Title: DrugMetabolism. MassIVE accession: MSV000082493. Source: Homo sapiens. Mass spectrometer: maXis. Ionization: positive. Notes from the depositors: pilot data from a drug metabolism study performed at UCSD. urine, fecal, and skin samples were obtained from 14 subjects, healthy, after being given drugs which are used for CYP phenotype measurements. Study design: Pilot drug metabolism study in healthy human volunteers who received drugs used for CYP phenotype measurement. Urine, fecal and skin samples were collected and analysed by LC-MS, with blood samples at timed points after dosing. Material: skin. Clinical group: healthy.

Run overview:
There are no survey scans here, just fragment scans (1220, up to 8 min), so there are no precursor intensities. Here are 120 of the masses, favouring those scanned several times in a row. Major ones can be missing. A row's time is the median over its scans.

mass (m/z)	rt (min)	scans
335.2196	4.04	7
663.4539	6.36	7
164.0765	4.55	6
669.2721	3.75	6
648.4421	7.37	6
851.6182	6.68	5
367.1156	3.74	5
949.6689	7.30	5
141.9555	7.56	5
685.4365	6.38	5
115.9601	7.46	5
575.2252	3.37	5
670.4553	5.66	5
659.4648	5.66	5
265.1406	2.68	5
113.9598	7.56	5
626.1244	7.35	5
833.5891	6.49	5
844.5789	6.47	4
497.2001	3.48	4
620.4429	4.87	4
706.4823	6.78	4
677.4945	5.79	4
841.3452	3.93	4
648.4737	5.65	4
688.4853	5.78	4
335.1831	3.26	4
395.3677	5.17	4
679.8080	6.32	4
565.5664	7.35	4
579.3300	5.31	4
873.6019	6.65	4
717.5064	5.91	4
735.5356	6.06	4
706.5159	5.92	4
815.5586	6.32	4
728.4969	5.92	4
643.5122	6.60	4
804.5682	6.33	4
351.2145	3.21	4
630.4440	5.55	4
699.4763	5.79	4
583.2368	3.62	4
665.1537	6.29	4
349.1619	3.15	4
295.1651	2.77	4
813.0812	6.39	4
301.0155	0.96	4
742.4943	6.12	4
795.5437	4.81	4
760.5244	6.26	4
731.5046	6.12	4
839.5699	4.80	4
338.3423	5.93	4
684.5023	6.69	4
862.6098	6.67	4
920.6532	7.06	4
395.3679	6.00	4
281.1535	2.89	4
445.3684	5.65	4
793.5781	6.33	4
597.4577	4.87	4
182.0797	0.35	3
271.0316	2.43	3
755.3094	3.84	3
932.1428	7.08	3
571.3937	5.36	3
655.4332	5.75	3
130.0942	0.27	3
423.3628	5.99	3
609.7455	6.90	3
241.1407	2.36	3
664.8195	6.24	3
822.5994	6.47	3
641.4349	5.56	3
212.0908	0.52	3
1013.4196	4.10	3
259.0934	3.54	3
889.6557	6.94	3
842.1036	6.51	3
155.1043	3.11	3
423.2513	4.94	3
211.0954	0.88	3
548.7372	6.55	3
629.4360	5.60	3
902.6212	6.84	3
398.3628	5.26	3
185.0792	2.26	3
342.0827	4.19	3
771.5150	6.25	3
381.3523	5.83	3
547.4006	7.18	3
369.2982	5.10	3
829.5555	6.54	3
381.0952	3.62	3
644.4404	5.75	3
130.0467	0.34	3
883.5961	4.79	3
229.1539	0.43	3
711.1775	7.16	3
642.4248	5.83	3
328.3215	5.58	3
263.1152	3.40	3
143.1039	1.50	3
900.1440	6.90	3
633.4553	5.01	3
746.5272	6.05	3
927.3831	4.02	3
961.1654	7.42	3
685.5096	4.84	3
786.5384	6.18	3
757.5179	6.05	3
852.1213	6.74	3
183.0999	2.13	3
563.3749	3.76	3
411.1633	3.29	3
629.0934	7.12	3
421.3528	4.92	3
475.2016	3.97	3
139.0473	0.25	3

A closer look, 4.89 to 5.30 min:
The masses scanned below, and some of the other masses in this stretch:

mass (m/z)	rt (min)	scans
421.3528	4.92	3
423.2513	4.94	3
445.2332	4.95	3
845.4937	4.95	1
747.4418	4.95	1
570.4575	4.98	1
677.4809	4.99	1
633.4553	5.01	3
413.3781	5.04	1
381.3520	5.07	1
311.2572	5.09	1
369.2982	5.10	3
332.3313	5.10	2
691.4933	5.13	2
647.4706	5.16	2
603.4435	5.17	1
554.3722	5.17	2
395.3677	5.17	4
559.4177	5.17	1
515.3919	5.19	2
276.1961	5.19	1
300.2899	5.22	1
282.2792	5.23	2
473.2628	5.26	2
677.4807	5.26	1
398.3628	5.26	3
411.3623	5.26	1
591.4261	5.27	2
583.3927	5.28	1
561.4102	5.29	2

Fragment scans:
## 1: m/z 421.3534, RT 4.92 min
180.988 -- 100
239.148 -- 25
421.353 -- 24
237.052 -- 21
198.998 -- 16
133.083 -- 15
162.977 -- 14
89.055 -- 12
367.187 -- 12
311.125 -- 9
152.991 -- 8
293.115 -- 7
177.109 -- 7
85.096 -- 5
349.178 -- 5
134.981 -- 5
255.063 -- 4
Composition C23H49O6+; not identified further. A better scan would help confirm this. Some main peaks are unassigned, so the spectrum may be mixed.

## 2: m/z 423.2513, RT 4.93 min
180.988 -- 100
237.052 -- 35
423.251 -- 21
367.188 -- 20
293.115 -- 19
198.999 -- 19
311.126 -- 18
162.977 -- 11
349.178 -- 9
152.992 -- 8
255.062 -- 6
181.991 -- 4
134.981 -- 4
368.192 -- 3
[M+H]+ of C20H39O7P, probably dibutyl 2-dibutoxyphosphorylbutanedioate, CCCCOC(=O)CC(C(=O)OCCCC)P(=O)(OCCCC)OCCCC. Estimated probability 0.76.
Structure candidates for C20H39O7P [M+H]+, most likely first: dibutyl 2-dibutoxyphosphorylbutanedioate, CCCCOC(=O)CC(C(=O)OCCCC)P(=O)(OCCCC)OCCCC: 0.76; not listed: 0.24
Fragment ions: 162.977 C4H4O5P+; 180.988 C4H6O6P+; 198.999 C4H8O7P+; 237.052 C8H14O6P+ (C12H26O lost); 255.062 C8H16O7P+ (C12H24 lost); 293.115 C12H22O6P+ (C8H18O lost); 311.126 C12H24O7P+ (C8H16 lost); 349.178 C16H30O6P+ (C4H10O lost); 367.188 C16H32O7P+ (C4H8 lost); 423.251 precursor

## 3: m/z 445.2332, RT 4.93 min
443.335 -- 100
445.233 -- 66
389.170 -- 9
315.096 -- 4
Elutes with scan 2, and together they fit one molecule, C20H39O7P, as [M+H]+ there and [M+Na]+ here. That would make the ion C20H39NaO7P+.

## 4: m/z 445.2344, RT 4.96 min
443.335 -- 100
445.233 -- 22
Appears at about the same time as scan 2, and the two masses fit one molecule, C20H39O7P, as [M+H]+ there and [M+Na]+ here. That would make the ion C20H39NaO7P+.

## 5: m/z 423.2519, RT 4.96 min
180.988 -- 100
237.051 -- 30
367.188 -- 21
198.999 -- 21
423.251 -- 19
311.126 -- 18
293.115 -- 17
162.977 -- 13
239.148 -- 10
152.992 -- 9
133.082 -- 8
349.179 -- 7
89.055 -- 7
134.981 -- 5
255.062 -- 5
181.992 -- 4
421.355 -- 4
[M+H]+ of C20H39O7P, probably dibutyl 2-dibutoxyphosphorylbutanedioate, CCCCOC(=O)CC(C(=O)OCCCC)P(=O)(OCCCC)OCCCC. Estimated probability 0.76.
Structure candidates for C20H39O7P [M+H]+, most likely first: dibutyl 2-dibutoxyphosphorylbutanedioate, CCCCOC(=O)CC(C(=O)OCCCC)P(=O)(OCCCC)OCCCC: 0.76; not listed: 0.24
Fragment ions: 162.977 C4H4O5P+; 180.988 C4H6O6P+; 198.999 C4H8O7P+; 237.051 C8H14O6P+ (C12H26O lost); 255.062 C8H16O7P+ (C12H24 lost); 293.115 C12H22O6P+ (C8H18O lost); 311.126 C12H24O7P+ (C8H16 lost); 349.179 C16H30O6P+ (C4H10O lost); 367.188 C16H32O7P+ (C4H8 lost); 423.251 precursor

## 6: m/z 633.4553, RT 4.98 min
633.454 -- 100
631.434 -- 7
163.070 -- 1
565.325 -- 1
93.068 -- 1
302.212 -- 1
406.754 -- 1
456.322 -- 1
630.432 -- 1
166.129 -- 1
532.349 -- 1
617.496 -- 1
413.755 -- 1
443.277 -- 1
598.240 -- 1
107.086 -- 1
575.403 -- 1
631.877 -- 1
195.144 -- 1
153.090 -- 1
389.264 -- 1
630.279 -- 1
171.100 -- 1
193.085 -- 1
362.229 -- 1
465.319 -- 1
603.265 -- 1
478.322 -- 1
Ion formula probably C32H66NaO10+. Another ion of the same compound would help confirm this.

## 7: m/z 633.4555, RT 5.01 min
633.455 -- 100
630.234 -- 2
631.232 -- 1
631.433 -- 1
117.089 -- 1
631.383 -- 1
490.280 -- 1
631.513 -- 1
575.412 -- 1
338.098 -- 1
Ion formula probably C32H66NaO10+. Another ion of the same compound would help confirm this.

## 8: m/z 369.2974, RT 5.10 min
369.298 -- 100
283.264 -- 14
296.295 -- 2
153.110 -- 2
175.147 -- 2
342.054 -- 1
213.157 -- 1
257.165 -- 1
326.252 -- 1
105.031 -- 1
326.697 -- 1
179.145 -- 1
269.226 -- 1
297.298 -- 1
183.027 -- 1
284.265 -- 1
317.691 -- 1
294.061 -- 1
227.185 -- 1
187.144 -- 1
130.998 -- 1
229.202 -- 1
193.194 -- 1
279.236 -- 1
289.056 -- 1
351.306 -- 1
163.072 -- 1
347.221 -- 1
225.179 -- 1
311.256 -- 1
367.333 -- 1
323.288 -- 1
Ion formula probably C22H41O4+. A better scan would help confirm this. Estimated probability 0.69.
Fragment ions: 175.147 C13H19+; 193.194 C14H25+ (C8H16O4 lost); 269.226 C20H29+; 283.264 C18H35O2+ (C4H6O2 lost); 311.256 C19H35O3+ (C3H6O lost); 369.298 precursor

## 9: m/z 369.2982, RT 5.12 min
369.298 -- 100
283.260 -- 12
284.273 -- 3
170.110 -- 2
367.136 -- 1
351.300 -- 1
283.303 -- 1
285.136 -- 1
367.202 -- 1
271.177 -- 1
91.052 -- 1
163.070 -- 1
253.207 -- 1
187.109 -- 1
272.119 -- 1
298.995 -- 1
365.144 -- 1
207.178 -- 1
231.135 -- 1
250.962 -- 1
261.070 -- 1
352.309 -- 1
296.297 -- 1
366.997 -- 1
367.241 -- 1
Ion formula probably C22H41O4+. A better scan would help confirm this. Estimated probability 0.74.
Fragment ions: 283.260 C18H35O2+ (C4H6O2 lost); 369.298 precursor

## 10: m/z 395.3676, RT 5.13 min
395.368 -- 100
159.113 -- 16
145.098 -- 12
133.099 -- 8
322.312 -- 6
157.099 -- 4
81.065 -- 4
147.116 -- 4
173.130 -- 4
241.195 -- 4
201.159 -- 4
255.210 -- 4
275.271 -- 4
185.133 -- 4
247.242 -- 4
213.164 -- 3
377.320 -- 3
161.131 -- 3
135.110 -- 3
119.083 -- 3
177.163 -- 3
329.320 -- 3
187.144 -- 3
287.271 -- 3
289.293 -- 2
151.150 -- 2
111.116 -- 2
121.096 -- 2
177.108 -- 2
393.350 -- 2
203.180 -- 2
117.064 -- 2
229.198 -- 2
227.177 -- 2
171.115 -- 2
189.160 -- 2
Ion formula probably C29H47+.

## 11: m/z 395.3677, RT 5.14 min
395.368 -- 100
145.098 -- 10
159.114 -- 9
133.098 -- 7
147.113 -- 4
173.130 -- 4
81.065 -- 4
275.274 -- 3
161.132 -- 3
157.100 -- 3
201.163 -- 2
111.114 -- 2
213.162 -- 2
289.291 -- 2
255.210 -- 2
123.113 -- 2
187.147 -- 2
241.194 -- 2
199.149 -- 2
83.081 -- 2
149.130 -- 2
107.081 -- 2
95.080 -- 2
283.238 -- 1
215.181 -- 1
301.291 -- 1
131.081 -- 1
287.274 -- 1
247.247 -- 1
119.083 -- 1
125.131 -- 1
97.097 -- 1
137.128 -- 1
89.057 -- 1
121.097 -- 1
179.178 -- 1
Ion formula probably C29H47+. A better scan would help confirm this.

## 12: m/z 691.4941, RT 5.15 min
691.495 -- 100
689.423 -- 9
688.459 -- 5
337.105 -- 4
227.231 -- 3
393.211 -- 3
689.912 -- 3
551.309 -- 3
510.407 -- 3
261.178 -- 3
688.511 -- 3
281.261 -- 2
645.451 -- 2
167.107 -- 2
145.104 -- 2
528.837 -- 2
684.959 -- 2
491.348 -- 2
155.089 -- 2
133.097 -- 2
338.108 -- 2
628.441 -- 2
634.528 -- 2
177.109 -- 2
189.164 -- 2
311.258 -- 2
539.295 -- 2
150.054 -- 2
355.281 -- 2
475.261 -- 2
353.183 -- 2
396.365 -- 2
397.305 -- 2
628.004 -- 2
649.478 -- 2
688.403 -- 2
Precursor loses C2H2O to 649.478, C2H6O to 645.451.

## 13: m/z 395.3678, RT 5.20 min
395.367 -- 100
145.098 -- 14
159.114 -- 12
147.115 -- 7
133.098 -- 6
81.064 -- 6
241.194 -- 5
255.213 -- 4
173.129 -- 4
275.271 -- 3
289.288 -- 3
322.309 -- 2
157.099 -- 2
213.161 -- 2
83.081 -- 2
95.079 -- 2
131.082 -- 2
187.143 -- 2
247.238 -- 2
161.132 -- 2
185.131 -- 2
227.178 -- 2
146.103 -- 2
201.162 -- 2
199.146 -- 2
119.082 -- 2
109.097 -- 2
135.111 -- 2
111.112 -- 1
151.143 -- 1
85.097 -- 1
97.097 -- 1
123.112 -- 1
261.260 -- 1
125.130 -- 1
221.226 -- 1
Ion formula probably C29H47+. A better scan would help confirm this.

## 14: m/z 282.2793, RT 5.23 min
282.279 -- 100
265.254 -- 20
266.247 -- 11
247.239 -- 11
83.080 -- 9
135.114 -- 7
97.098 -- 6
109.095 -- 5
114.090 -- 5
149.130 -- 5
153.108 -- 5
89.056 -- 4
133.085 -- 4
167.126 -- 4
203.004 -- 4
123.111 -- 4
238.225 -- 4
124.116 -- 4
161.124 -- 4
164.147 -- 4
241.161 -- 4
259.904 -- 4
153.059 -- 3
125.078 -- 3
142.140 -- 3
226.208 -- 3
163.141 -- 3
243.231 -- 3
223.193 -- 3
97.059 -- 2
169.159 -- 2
Tentatively the lipid FA 18:1 amide (C18H35NO, [M+H]+).

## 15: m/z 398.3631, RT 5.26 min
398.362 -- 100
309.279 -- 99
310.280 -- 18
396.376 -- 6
Ion formula probably C24H48NO3+. A better scan would help confirm this. Estimated probability 0.73.
Fragment ions: 309.279 C20H37O2+ (C4H11NO lost); 398.362 precursor

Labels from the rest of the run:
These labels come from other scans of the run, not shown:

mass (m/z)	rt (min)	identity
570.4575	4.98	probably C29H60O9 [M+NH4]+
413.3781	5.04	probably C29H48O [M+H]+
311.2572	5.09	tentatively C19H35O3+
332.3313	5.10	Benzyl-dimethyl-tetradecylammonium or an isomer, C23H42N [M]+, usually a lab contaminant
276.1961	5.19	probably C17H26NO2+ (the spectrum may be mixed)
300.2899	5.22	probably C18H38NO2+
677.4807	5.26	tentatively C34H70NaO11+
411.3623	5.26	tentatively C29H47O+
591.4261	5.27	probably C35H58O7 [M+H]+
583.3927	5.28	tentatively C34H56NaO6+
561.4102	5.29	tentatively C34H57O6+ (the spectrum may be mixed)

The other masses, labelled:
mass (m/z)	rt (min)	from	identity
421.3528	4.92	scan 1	probably C23H49O6+ (the spectrum may be mixed)
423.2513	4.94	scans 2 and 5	likely dibutyl 2-dibutoxyphosphorylbutanedioate, C20H39O7P [M+H]+, usually a lab contaminant
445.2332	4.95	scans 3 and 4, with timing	probably [M+Na]+ of the molecule that gives 423.2513 (likely dibutyl 2-dibutoxyphosphorylbutanedioate), usually a lab contaminant
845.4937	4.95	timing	probably [2M+H]+ of the molecule that gives 423.2513 (likely dibutyl 2-dibutoxyphosphorylbutanedioate), usually a lab contaminant
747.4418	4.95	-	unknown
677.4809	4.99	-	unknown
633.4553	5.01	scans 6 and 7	tentatively C32H66NaO10+
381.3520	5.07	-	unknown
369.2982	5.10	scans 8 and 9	tentatively C22H41O4+
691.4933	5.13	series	likely a PEG-type polymer or detergent, one of a series with steps of C2H4O
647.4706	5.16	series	likely a PEG-type polymer or detergent, one of a series with steps of C2H4O
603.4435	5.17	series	likely a PEG-type polymer or detergent, one of a series with steps of C2H4O
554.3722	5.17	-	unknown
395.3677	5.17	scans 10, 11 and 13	tentatively C29H47+
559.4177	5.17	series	likely a PEG-type polymer or detergent, one of a series with steps of C2H4O
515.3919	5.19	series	likely a PEG-type polymer or detergent, one of a series with steps of C2H4O
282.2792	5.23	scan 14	tentatively FA 18:1 amide, C18H35NO [M+H]+, usually a lab contaminant
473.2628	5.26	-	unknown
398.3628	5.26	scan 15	tentatively C24H48NO3+

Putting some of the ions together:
- At 4.94 min, 3 masses probably come from one molecule, likely dibutyl 2-dibutoxyphosphorylbutanedioate (C20H39O7P), usually a lab contaminant: 423.2513 [M+H]+, 445.2332 [M+Na]+ and 845.4937 [2M+H]+.